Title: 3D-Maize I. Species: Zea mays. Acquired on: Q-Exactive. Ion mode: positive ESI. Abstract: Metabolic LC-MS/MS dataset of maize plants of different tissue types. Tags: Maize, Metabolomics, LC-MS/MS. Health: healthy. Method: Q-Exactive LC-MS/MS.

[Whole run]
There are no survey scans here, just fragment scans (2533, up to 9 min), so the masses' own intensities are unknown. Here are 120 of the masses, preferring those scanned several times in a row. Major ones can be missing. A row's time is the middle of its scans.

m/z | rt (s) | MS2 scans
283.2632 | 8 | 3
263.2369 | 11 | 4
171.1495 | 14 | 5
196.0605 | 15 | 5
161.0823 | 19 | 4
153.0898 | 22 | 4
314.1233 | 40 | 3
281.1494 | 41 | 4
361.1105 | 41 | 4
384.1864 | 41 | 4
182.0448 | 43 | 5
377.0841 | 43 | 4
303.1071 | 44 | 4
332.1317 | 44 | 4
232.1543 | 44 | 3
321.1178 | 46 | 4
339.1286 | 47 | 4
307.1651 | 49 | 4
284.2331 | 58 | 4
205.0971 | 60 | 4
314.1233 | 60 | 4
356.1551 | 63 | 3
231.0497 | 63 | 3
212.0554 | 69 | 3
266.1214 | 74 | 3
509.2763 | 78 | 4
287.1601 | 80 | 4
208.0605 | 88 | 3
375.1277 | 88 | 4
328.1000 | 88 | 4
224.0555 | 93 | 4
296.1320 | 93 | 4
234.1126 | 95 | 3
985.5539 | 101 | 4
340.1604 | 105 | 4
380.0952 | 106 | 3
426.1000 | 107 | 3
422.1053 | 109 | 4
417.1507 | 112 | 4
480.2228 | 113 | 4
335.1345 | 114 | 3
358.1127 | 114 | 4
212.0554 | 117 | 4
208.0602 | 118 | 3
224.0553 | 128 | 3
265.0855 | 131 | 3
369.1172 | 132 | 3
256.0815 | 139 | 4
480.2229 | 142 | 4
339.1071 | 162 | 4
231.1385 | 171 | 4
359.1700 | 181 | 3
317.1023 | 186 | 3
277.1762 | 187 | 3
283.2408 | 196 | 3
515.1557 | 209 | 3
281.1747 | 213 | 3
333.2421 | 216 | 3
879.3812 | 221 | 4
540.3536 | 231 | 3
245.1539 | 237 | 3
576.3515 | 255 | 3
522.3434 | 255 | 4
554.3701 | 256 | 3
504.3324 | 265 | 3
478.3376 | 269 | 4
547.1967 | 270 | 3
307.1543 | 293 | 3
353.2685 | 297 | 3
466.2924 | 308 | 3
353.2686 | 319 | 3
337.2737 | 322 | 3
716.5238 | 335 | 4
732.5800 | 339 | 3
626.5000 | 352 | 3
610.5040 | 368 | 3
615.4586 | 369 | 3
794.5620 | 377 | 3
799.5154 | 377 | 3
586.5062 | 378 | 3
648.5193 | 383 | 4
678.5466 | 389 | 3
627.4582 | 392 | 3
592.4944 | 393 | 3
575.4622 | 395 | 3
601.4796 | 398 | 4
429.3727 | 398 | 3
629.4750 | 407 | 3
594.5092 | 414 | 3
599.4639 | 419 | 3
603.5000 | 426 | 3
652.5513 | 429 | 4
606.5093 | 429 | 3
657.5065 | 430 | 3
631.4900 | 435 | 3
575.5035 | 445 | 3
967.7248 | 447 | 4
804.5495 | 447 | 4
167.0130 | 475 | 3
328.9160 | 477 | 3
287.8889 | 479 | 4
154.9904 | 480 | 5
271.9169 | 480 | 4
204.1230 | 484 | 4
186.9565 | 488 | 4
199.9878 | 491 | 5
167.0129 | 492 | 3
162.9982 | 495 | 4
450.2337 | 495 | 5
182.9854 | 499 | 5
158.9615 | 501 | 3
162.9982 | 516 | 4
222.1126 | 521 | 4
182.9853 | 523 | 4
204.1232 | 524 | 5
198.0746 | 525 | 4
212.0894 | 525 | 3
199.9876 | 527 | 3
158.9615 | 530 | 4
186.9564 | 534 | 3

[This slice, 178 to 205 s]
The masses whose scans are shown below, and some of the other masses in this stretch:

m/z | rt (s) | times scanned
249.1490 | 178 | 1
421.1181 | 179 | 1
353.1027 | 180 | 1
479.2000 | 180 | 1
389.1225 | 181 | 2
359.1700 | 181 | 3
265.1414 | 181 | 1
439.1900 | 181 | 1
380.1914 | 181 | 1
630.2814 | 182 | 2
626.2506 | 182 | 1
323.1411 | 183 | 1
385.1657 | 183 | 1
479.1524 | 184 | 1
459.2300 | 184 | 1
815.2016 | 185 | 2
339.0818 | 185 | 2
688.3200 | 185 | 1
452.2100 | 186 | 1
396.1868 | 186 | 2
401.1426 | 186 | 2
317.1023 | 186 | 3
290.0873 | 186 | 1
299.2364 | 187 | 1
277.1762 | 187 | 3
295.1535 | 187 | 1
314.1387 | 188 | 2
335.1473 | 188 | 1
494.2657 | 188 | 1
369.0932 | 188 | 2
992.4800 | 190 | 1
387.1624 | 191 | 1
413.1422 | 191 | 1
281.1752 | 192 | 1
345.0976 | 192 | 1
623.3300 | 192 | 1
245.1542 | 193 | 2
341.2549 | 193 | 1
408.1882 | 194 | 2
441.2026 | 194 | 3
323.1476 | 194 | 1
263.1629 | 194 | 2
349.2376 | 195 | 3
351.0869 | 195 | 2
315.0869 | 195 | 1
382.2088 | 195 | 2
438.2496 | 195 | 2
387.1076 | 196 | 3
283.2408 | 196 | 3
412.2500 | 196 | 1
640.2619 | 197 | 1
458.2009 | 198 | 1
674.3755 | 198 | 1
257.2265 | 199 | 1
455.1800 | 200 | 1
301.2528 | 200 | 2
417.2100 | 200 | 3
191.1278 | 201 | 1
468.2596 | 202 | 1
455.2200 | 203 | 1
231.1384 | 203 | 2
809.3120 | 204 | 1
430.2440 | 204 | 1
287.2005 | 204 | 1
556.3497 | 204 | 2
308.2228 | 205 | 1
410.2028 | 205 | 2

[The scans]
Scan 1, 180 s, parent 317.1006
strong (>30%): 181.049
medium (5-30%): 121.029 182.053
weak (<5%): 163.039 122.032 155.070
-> Ion C17H17O6+, likely [M+H]+ of C17H16O6; structure open. Estimated probability 0.99.
Candidates for C17H16O6 [M+H]+, with the chance of each:
  COc1cc(O)c(C(=O)CC(=O)c2ccc(O)cc2)c(OC)c1 (0.12)
  something else (0.88)
Peaks:
  181.049 = C9H9O4+
  163.039 = C9H7O3+
  121.029 = C7H5O2+

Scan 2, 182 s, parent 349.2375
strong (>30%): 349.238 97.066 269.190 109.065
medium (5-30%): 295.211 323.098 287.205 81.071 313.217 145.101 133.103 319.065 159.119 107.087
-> Ion C21H33O4+, likely [M+H]+ of C21H32O4; structure open. Some main peaks are unassigned, so the spectrum may be mixed.

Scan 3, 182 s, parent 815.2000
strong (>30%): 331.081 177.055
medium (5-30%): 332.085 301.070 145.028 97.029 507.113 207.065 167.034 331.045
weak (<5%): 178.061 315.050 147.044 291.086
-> [M+H]+ of C38H38O20: COc1cc(-c2cc(=O)c3c(O)cc(OC4OC(C(=O)O)C(O)C(O)C4OC4OC(COC(=O)C=Cc5ccc(O)cc5)C(O)C(O)C4O)cc3o2)cc(OC)c1O, or an isomer much like it. Estimated probability 0.90. Class: Flavonoids.
Peaks:
  507.113 = C23H23O13+
  331.081 = C17H15O7+
  331.045 = C16H11O8+
  315.050 = C16H11O7+
  301.070 = C16H13O6+
  291.086 = C15H15O6+
  207.065 = C11H11O4+
  177.055 = C10H9O3+
  167.034 = C8H7O4+
  147.044 = C9H7O2+
  145.028 = C9H5O2+
  97.029 = C5H5O2+

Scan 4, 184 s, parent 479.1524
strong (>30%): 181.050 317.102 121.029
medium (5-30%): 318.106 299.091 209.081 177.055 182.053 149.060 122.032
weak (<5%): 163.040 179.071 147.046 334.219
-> Ion C23H27O11+, likely [M+H]+ of C23H26O11; structure open. Estimated probability 0.93. Class: Flavonoids.
Peaks:
  317.102 = C17H17O6+
  299.091 = C17H15O5+
  209.081 = C11H13O4+
  181.050 = C9H9O4+
  179.071 = C10H11O3+
  177.055 = C10H9O3+
  163.040 = C9H7O3+
  149.060 = C9H9O2+
  121.029 = C7H5O2+

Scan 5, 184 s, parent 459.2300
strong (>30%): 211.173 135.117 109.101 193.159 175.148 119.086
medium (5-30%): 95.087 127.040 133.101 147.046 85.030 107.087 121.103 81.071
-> Small ions: 135.117 C10H15+, 133.101 C10H13+, 127.040 C6H7O3+, 119.086 C9H11+, 109.101 C8H13+.

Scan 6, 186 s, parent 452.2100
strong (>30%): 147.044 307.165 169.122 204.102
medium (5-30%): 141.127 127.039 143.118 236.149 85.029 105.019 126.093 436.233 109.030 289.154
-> Small ions: 105.019 C3H5O4+, 85.029 C4H5O2+.

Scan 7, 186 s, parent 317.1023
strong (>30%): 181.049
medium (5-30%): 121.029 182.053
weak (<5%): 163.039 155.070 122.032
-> Ion C17H17O6+, likely [M+H]+ of C17H16O6; structure open. Estimated probability 0.99.
Candidates for C17H16O6 [M+H]+, with the chance of each:
  COc1cc(O)c(C(=O)CC(=O)c2ccc(O)cc2)c(OC)c1 (0.12)
  something else (0.88)
Peaks:
  181.049 = C9H9O4+
  163.039 = C9H7O3+
  121.029 = C7H5O2+

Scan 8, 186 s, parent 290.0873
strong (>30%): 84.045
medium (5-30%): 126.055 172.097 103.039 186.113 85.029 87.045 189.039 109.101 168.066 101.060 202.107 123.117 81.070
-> Tentative composition C11H16NO8+. Estimated probability 0.76.
Peaks:
  202.107 = C9H16NO4+ loss of C2O4
  189.039 = C7H9O6+
  172.097 = C8H14NO3+
  168.066 = C8H10NO3+
  126.055 = C6H8NO2+
  109.101 = C8H13+
  103.039 = C4H7O3+
  101.060 = C5H9O2+
  87.045 = C4H7O2+
  85.029 = C4H5O2+
  84.045 = C4H6NO+
  81.070 = C6H9+

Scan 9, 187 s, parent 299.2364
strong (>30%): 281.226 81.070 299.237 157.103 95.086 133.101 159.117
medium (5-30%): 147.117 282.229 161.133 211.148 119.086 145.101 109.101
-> Composition C21H31O+; not identified further. Estimated probability 1.00. Class: Steroids and steroid derivatives.
Candidates for C21H32O2 [M+H-H2O]+, with the chance of each:
  5beta-pregnan-3,20-dione, CC(=O)C1CCC2C3CCC4CC(=O)CCC4(C)C3CCC12C (0.29)
  C=C1CCC2C3CCC4CC(C)(O)CCC4(C=O)C3CCC12C (0.04)
  something else (0.67)
Peaks:
  299.237 = C21H31O+ precursor
  281.226 = C21H29+ loss of H2O
  211.148 = C16H19+ loss of C5H12O
  161.133 = C12H17+
  159.117 = C12H15+
  147.117 = C11H15+
  145.101 = C11H13+
  133.101 = C10H13+
  119.086 = C9H11+
  109.101 = C8H13+
  95.086 = C7H11+
  81.070 = C6H9+

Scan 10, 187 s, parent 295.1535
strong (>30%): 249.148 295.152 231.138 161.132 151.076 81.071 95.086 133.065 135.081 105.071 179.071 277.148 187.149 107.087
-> Tentative formulas, best first: C16H23O5+, score 0.61. Top candidate: [M+H]+ of C16H22O5. If C16H23O5+: peaks explained: 249.148 C15H21O3+, 231.138 C15H19O2+, 187.149 C14H19+, 179.071 C10H11O3+, 161.132 C12H17+, 151.076 C9H11O2+, 135.081 C9H11O+, 133.065 C9H9O+, 95.086 C7H11+. Losses from the precursor: CH2O2 to 249.148, CH2O2 + H2O to 231.138.

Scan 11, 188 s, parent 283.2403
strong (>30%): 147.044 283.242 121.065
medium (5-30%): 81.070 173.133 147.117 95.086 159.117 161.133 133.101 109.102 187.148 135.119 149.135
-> Tentative composition C21H31+. This scan alone may not settle the call. Estimated probability 0.86.
Candidates for C21H34O2 [M+H-2H2O]+, with the chance of each:
  C=CC1CCC2C3C(O)CC4CC(O)CCC4(C)C3CCC12C (0.13)
  C=CC1CCC2C3CCC4CC(O)CCC4(C)C3CC(O)C12C (0.07)
  something else (0.80)
Peaks:
  283.242 = C21H31+ precursor
  187.148 = C14H19+ loss of C7H12
  173.133 = C13H17+
  161.133 = C12H17+
  159.117 = C12H15+
  147.117 = C11H15+
  133.101 = C10H13+
  109.102 = C8H13+
  95.086 = C7H11+
  81.070 = C6H9+

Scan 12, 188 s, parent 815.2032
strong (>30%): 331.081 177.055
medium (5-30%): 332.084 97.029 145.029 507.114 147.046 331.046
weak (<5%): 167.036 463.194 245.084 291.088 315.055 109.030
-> [M+H]+ of C38H38O20: COc1cc(-c2cc(=O)c3c(O)cc(OC4OC(C(=O)O)C(O)C(O)C4OC4OC(COC(=O)C=Cc5ccc(O)cc5)C(O)C(O)C4O)cc3o2)cc(OC)c1O, or an isomer much like it. Estimated probability 0.90. Class: Flavonoids.
Peaks:
  507.114 = C23H23O13+
  463.194 = C31H27O4+
  331.081 = C17H15O7+
  331.046 = C16H11O8+
  177.055 = C10H9O3+
  145.029 = C9H5O2+
  97.029 = C5H5O2+

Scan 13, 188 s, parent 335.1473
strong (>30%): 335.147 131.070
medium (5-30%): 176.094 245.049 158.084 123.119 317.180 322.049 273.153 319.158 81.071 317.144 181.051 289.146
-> Small ions: 81.071 C6H9+.

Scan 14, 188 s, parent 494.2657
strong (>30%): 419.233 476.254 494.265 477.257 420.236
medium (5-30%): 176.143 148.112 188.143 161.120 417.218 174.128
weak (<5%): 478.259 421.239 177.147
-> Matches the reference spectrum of Paraherquamide. Formula C28H35N3O5, ion [M+H]+, structure C1=CC(C)(C)Oc2ccc3c(c2O1)NC(=O)C31CC23CN4CCC(C)(O)C4(CC2C1(C)C)C(=O)N3C. Belongs to Azaspirodecane derivatives.
Peaks:
  494.265 = C28H36N3O5+ precursor
  476.254 = C28H34N3O4+ loss of H2O
  419.233 = C26H31N2O3+ loss of C2H5NO2
  417.218 = C26H29N2O3+ loss of C2H7NO2
  188.143 = C13H18N+
  176.143 = C12H18N+
  174.128 = C12H16N+
  148.112 = C10H14N+

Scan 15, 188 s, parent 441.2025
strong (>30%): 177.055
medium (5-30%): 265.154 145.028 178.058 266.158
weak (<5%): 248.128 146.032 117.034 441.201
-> [M+H]+, C24H28N2O6, COc1cc(C=CC(=O)NCCCCNC(=O)C=Cc2ccc(O)c(OC)c2)ccc1O, Diferuloyl putrescine [level 2] Isomers are not excluded. Belongs to Benzenoids > Phenols.
Peaks:
  441.201 = C24H29N2O6+ precursor
  265.154 = C14H21N2O3+
  248.128 = C14H18NO3+
  177.055 = C10H9O3+ feruloyl acylium
  145.028 = C9H5O2+
  117.034 = C8H5O+

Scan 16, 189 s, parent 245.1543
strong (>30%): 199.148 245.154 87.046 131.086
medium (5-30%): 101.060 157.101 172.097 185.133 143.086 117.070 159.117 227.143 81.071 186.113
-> Composition C16H21O2+; not identified further. May be an in-source fragment. Estimated probability 0.99.
Peaks:
  245.154 = C16H21O2+ precursor
  227.143 = C16H19O+ loss of H2O
  199.148 = C15H19+ loss of CH2O2
  185.133 = C14H17+ loss of C2H4O2
  159.117 = C12H15+ loss of C4H6O2
  157.101 = C12H13+ loss of C4H8O2
  143.086 = C11H11+
  131.086 = C10H11+
  117.070 = C9H9+
  101.060 = C5H9O2+
  81.071 = C6H9+

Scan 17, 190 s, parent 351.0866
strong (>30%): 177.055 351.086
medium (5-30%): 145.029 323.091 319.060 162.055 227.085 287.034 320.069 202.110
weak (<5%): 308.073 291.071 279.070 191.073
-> Tentative composition C20H15O6+. Estimated probability 0.59.
Peaks:
  351.086 = C20H15O6+ precursor
  323.091 = C19H15O5+ loss of CO
  319.060 = C19H11O5+ loss of CH4O
  227.085 = C18H11+
  177.055 = C10H9O3+
  145.029 = C9H5O2+

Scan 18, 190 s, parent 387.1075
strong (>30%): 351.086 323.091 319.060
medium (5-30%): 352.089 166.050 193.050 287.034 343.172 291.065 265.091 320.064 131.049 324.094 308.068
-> Ion C20H19O8+, likely [M+H]+ of C20H18O8; structure open. Estimated probability 0.92.
Candidates for C20H18O8 [M+H]+, with the chance of each:
  Diferulic acid, COc1cc(C=CC(=O)O)cc(-c2cc(C=CC(=O)O)cc(OC)c2O)c1O (0.12)
  DCA-CC, COc1cc(C2Oc3c(OC)cc(C=CC(=O)O)cc3C2C(=O)O)ccc1O (0.07)
  COc1cc(C=CC(=O)O)cc(-c2c(C=CC(=O)O)ccc(O)c2OC)c1O (0.05)
  COc1cc(C=C(C(=O)O)c2c(C=CC(=O)O)ccc(OC)c2O)ccc1O (0.03)
  something else (0.73)
Peaks:
  351.086 = C20H15O6+ loss of 2 H2O
  323.091 = C19H15O5+ loss of CH2O2 + H2O
  319.060 = C19H11O5+
  291.065 = C18H11O4+
  193.050 = C10H9O4+
  131.049 = C9H7O+

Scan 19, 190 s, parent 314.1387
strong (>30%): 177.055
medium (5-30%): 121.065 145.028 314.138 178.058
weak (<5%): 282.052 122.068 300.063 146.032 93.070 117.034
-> [M+H]+, C18H19NO4, COc1cc(C=CC(O)=NCCc2ccc(O)cc2)ccc1O, feruloyltyramine [level 2] Stereochemistry is not determined. Class: Benzenoids / Phenols.
Peaks:
  314.138 = C18H20NO4+ precursor
  177.055 = C10H9O3+
  145.028 = C9H5O2+
  121.065 = C8H9O+
  117.034 = C8H5O+
  93.070 = C7H9+

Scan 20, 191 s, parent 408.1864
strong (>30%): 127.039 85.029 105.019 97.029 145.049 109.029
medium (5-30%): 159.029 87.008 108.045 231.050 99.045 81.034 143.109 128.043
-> Composition C17H30NO10+; not identified further. Estimated probability 0.94.
Peaks:
  231.050 = C9H11O7+
  159.029 = C6H7O5+
  145.049 = C6H9O4+
  127.039 = C6H7O3+
  109.029 = C6H5O2+
  105.019 = C3H5O4+
  99.045 = C5H7O2+
  97.029 = C5H5O2+
  87.008 = C3H3O3+
  85.029 = C4H5O2+
  81.034 = C5H5O+

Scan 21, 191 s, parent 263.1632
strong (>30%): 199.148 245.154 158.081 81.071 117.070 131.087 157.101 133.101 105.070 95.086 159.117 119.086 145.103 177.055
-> Composition C16H23O3+; not identified further. This ion alone may not settle the call. Estimated probability 0.97.
Peaks:
  245.154 = C16H21O2+ loss of H2O
  199.148 = C15H19+ loss of CH2O2 + H2O
  177.055 = C10H9O3+ loss of C6H14
  159.117 = C12H15+
  157.101 = C12H13+
  133.101 = C10H13+
  119.086 = C9H11+
  117.070 = C9H9+
  105.070 = C8H9+
  95.086 = C7H11+
  81.071 = C6H9+

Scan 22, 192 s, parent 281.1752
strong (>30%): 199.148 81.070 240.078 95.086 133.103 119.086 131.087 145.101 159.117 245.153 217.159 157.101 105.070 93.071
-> Tentatively CC1CCCC=CC2CC(O)CC2C(O)C=CC(=O)O1 or a related isomer (C16H24O4, [M+H]+). Estimated probability 0.58.
Candidates, with the chance of each:
  CC1CCCC=CC2CC(O)CC2C(O)C=CC(=O)O1 as [M+H]+ (0.48)
  6alpha-hydroxybrefeldin C, CC1CCCC=CC2CCC(O)C2C(O)C=CC(=O)O1 as [M+H]+ (0.06)
  CC(O)CCCC=CC1CCC(O)(C(O)C=CC(=O)O)C1 as [M+H-H2O]+ (0.05)
  4-epi-8alpha-hydroxy-15-epi-brefeldin C, CC1CCCC=CC2C(O)CCC2C(O)C=CC(=O)O1 as [M+H]+ (0.04)
  something else (0.37)
Peaks:
  245.153 = C16H21O2+ loss of 2 H2O
  217.159 = C15H21O+ loss of CH2O2 + H2O
  199.148 = C15H19+
  159.117 = C12H15+
  145.101 = C11H13+
  119.086 = C9H11+
  105.070 = C8H9+
  95.086 = C7H11+
  93.071 = C7H9+
  81.070 = C6H9+

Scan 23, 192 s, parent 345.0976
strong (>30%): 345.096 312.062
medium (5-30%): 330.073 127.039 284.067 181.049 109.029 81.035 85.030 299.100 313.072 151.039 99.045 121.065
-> Composition C18H17O7+; not identified further. Estimated probability 0.99.
Peaks:
  345.096 = C18H17O7+ precursor
  330.073 = C17H14O7+•
  313.072 = C17H13O6+ loss of CH4O
  312.062 = C17H12O6+•
  284.067 = C16H12O5+•
  181.049 = C9H9O4+
  151.039 = C8H7O3+
  127.039 = C6H7O3+
  121.065 = C8H9O+
  109.029 = C6H5O2+

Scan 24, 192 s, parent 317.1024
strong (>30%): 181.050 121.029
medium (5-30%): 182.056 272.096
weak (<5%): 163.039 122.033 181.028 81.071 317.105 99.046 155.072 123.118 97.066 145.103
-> Composition C17H17O6+; not identified further. May be an in-source fragment. Estimated probability 0.96.
Peaks:
  317.105 = C17H17O6+ precursor
  181.050 = C9H9O4+
  163.039 = C9H7O3+
  121.029 = C7H5O2+

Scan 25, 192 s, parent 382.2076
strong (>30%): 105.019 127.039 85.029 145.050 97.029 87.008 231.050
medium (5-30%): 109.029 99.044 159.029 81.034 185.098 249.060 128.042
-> Ion C16H32NO9+, likely [M+NH4]+ of C16H28O9; structure open. Estimated probability 0.99. Class: Fatty Acyls.
Peaks:
  159.029 = C6H7O5+
  145.050 = C6H9O4+
  127.039 = C6H7O3+
  109.029 = C6H5O2+
  105.019 = C3H5O4+
  99.044 = C5H7O2+
  97.029 = C5H5O2+
  87.008 = C3H3O3+
  85.029 = C4H5O2+
  81.034 = C5H5O+

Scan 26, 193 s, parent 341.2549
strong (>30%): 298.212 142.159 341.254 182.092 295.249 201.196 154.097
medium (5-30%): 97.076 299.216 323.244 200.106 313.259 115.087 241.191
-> Tentative formulas, best first: C17H33N4O3+, score 0.89. Top candidate: [M+H]+ of C17H32N4O3. If C17H33N4O3+: assigned product ions: 323.244 C17H31N4O2+, 313.259 C16H33N4O2+, 298.212 C15H28N3O3+, 295.249 C16H31N4O+, 241.191 C13H25N2O2+, 201.196 C11H25N2O+, 182.092 C8H12N3O2+, 154.097 C7H12N3O+, 142.159 C9H20N+, 115.087 C5H11N2O+, 97.076 C5H9N2+.

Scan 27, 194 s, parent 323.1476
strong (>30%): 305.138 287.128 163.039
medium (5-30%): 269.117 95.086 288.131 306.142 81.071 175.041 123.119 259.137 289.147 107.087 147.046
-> Losses from the precursor: H2O to 305.138, 2 H2O to 287.128, 3 H2O to 269.117. Small ions: 95.086 C7H11+.

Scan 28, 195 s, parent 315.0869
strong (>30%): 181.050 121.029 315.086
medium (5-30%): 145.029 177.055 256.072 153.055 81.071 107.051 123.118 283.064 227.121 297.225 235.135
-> Ion C17H15O6+, likely [M+H]+ of C17H14O6; structure open. Estimated probability 0.73.
Peaks:
  315.086 = C17H15O6+ precursor
  256.072 = C15H12O4+•
  181.050 = C9H9O4+
  177.055 = C10H9O3+
  153.055 = C8H9O3+
  145.029 = C9H5O2+
  121.029 = C7H5O2+

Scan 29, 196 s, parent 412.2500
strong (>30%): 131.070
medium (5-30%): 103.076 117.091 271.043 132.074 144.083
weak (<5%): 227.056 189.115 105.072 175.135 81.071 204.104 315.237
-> Small ions: 117.091 C6H13O2+, 103.076 C5H11O2+.

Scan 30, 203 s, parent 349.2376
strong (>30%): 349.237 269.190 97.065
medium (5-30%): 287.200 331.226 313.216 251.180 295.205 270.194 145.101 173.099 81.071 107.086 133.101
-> Ion C21H33O4+, likely [M+H]+ of C21H32O4; structure open. Estimated probability 0.95. Class: Steroids and steroid derivatives.
Peaks:
  349.237 = C21H33O4+ precursor
  331.226 = C21H31O3+ loss of H2O
  313.216 = C21H29O2+ loss of 2 H2O
  295.205 = C21H27O+ loss of 3 H2O
  287.200 = C19H27O2+ loss of C2H6O2
  269.190 = C19H25O+
  251.180 = C19H23+
  145.101 = C11H13+
  133.101 = C10H13+
  107.086 = C8H11+
  97.065 = C6H9O+
  81.071 = C6H9+

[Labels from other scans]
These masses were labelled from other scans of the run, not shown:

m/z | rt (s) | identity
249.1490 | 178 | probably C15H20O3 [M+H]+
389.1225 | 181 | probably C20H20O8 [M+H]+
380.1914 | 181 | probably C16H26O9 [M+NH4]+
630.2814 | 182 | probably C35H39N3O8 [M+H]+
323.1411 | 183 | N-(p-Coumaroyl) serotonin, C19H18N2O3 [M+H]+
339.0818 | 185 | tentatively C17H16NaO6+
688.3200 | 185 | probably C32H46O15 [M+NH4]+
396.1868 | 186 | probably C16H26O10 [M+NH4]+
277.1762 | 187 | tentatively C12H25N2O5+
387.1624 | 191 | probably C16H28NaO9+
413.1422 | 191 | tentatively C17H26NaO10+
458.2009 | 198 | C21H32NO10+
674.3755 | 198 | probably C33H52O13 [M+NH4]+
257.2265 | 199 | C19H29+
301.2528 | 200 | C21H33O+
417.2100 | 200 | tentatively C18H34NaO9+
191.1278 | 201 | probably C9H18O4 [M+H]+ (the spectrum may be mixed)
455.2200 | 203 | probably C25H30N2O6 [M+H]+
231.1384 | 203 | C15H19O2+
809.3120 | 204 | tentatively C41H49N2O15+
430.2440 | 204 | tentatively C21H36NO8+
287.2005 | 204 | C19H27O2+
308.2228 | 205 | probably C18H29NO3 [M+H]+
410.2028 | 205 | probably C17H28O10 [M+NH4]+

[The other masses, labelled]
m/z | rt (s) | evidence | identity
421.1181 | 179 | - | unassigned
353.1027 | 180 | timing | probably [M+H-2H2O]+ of the molecule that gives 389.1225 (C20H20O8)
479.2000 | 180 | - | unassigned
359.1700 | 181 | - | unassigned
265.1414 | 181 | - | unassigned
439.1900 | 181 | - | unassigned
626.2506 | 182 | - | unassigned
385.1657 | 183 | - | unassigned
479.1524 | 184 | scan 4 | probably C23H26O11 [M+H]+
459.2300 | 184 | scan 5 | unassigned
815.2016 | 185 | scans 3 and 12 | COc1cc(-c2cc(=O)c3c(O)cc(OC4OC(C(=O)O)C(O)C(O)C4OC4OC(COC(=O)C=Cc5ccc(O)cc5)C(O)C(O)C4O)cc3o2)cc(OC)c1O or an isomer, C38H38O20 [M+H]+
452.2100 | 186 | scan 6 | unassigned
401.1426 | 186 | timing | probably [M+Na]+ of the molecule that gives 396.1868 (C16H26O10)
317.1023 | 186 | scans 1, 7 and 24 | probably C17H16O6 [M+H]+
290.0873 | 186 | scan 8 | tentatively C11H16NO8+
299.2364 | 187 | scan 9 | C21H31O+
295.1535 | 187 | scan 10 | unassigned
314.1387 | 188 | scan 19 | putatively feruloyltyramine, C18H19NO4 [M+H]+
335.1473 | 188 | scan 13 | unassigned
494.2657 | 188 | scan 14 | putatively Paraherquamide, C28H35N3O5 [M+H]+
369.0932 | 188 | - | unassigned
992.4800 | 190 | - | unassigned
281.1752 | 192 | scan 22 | tentatively CC1CCCC=CC2CC(O)CC2C(O)C=CC(=O)O1 or an isomer, C16H24O4 [M+H]+
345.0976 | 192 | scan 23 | C18H17O7+
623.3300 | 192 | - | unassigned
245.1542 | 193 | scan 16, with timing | probably [M+H-2H2O]+ of the molecule that gives 281.1752 (tentatively CC1CCCC=CC2CC(O)CC2C(O)C=CC(=O)O1 or an isomer)
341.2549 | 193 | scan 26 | unassigned
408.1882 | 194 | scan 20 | C17H30NO10+
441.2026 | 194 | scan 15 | putatively Diferuloyl putrescine, C24H28N2O6 [M+H]+
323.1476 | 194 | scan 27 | unassigned
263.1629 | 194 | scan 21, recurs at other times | probably C16H23O3+ (perhaps background, or a peak's tail)
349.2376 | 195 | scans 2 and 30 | probably C21H32O4 [M+H]+ (the spectrum may be mixed)
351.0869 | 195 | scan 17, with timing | probably [M+H-2H2O]+ of the molecule that gives 387.1076 (C20H18O8)
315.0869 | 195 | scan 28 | probably C17H14O6 [M+H]+
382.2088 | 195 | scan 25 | probably C16H28O9 [M+NH4]+
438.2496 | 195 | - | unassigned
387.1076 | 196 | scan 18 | probably C20H18O8 [M+H]+
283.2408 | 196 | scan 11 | tentatively C21H31+
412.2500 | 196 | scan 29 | unassigned
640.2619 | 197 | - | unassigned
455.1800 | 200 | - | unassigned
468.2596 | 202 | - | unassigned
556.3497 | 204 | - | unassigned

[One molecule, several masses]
- At 181 s, 2 masses probably come from one molecule, C20H20O8: 389.1225 [M+H]+ and 353.1027 [M+H-2H2O]+.
- At 186 s, 2 masses probably come from one molecule, C16H26O10: 396.1868 [M+NH4]+ and 401.1426 [M+Na]+.
- At 192 s, 2 masses probably come from one molecule, tentatively CC1CCCC=CC2CC(O)CC2C(O)C=CC(=O)O1 or an isomer (C16H24O4): 281.1752 [M+H]+ and 245.1542 [M+H-2H2O]+.
- At 196 s, 2 masses probably come from one molecule, C20H18O8: 387.1076 [M+H]+ and 351.0869 [M+H-2H2O]+.